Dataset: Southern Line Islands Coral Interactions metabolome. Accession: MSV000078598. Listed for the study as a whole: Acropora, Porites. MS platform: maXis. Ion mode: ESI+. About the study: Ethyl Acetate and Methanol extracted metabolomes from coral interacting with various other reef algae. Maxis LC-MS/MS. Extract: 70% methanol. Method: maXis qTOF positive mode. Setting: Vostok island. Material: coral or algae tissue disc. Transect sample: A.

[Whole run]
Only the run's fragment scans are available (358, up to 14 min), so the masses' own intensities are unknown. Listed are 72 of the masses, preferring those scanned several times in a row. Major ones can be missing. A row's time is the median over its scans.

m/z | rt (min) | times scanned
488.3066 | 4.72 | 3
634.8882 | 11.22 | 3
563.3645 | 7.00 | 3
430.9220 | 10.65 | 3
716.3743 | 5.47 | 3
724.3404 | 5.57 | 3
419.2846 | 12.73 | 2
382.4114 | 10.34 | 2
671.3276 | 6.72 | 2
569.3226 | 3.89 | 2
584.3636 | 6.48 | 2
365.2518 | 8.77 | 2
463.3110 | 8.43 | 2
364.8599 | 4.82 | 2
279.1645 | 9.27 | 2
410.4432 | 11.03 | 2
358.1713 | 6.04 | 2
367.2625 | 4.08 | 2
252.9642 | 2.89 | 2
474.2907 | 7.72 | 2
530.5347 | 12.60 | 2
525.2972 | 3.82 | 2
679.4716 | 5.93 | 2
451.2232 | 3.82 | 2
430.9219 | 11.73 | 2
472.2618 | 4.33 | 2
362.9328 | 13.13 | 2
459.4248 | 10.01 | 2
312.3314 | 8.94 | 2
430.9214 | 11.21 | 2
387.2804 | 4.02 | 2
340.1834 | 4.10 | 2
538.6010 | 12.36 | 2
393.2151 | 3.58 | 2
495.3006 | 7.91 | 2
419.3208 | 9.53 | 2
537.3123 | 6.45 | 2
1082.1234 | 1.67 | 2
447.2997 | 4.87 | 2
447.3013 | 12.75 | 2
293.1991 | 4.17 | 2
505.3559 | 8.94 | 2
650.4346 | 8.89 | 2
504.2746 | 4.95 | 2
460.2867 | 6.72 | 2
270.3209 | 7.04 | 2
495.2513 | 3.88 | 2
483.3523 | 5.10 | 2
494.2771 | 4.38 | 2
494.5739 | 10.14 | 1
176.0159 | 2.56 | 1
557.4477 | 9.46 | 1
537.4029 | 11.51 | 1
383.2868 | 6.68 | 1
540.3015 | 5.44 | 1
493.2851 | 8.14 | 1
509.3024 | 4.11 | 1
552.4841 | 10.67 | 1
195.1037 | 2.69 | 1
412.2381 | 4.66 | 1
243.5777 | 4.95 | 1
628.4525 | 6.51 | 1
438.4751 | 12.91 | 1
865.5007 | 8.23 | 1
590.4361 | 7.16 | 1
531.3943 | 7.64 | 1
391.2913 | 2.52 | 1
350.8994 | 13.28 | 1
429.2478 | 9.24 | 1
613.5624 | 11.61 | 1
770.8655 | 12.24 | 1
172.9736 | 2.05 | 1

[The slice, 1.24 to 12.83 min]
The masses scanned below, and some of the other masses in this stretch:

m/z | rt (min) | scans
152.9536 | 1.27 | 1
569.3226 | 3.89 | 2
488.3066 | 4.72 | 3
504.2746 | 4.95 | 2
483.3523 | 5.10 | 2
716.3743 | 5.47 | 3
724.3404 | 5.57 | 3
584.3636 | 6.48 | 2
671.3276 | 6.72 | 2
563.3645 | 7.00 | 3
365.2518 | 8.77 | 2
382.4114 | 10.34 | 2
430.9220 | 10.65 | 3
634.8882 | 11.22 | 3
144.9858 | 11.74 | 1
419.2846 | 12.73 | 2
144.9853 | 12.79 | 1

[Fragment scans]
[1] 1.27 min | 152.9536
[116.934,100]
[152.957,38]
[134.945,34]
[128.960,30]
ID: Ion formula probably C3H6BrO2+.
Chance of each structure for C3H5BrO2 [M+H]+:
  2-bromo-3-methyloxiran-2-ol, CC1OC1(O)Br, p=26%
  not listed, p=74%
Peak formulas, by exact mass:
  134.945: C3H4BrO+ loss of H2O
  116.934: C3H2Br+ loss of 2 H2O

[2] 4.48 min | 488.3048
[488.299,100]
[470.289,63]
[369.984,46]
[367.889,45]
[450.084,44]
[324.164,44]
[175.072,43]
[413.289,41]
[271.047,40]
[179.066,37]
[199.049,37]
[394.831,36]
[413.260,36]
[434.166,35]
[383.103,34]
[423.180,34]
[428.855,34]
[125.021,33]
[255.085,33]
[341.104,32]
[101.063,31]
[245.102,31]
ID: Ion formula probably C26H43NNaO6+. This ion alone may not settle the call. Some main peaks are unassigned, so the spectrum may be mixed.

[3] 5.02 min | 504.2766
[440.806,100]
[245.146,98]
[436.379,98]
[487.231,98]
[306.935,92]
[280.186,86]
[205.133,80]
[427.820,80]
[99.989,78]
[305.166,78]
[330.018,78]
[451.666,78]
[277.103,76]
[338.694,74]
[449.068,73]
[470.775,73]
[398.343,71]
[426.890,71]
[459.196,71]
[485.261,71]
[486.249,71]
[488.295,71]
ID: Ion formula probably C26H43KNO6+. This ion alone may not settle the call. Some main peaks are unassigned, so the spectrum may be mixed.

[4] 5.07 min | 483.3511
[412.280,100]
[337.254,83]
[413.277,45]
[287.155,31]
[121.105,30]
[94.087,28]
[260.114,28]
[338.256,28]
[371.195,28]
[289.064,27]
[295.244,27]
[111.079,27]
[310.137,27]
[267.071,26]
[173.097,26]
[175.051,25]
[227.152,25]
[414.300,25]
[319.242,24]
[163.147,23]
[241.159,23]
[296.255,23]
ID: [M+NH4]+ of C26H43NO6; a weak lead is glycocholic acid, CC(CCC(=O)NCC(=O)O)C1CCC2C3C(O)CC4CC(O)CCC4(C)C3CC(O)C12C or something close to it. This scan alone may not settle the call.
Chance of each structure for C26H43NO6 [M+NH4]+:
  glycocholic acid, CC(CCC(=O)NCC(=O)O)C1CCC2C3C(O)CC4CC(O)CCC4(C)C3CC(O)C12C, p=30%
  CC(CCC(=O)NCC(=O)O)C1CCC2C3(O)CCC4CC(O)CCC4(C)C3CC(O)C12C, p=6%
  CC(CCC(=O)NCC(=O)O)C1CCC2C3CC(O)C4CC(O)CCC4(C)C3CC(O)C12C, p=4%
  glycohyocholic acid, CC(CCC(=O)NCC(=O)O)C1CCC2C3C(O)C(O)C4CC(O)CCC4(C)C3CCC12C, p=3%
  not listed, p=57%
Peak formulas, by exact mass:
  413.277: C25H37N2O3+
  337.254: C24H33O+
  319.242: C24H31+
  260.114: C11H18NO6+
  241.159: C17H21O+
  175.051: C9H7N2O2+
  173.097: C12H13O+
  163.147: C12H19+
  111.079: C7H11O+

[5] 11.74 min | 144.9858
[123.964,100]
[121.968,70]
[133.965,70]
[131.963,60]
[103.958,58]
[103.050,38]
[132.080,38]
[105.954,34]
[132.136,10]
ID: Likely inorganic or metal-containing ion.

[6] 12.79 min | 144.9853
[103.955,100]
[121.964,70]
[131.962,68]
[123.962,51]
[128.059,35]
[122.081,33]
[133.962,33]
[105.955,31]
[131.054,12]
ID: Likely inorganic or metal-containing ion.

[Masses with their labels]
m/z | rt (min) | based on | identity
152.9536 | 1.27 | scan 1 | tentatively C3H6BrO2+
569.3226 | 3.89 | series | probably a PEG-type polymer or detergent, in a series with steps of C2H4O
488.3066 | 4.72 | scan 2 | tentatively C26H43NNaO6+ (the spectrum may be mixed)
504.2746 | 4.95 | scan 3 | tentatively C26H43KNO6+ (the spectrum may be mixed)
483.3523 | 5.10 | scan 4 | tentatively glycocholic acid or an isomer, C26H43NO6 [M+NH4]+
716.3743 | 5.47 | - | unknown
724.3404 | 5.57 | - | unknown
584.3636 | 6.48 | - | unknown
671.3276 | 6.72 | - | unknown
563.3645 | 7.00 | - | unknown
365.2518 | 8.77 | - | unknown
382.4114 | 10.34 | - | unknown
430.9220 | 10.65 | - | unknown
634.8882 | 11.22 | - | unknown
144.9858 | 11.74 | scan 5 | probably an inorganic or metal-containing ion
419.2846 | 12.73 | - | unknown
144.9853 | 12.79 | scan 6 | probably an inorganic or metal-containing ion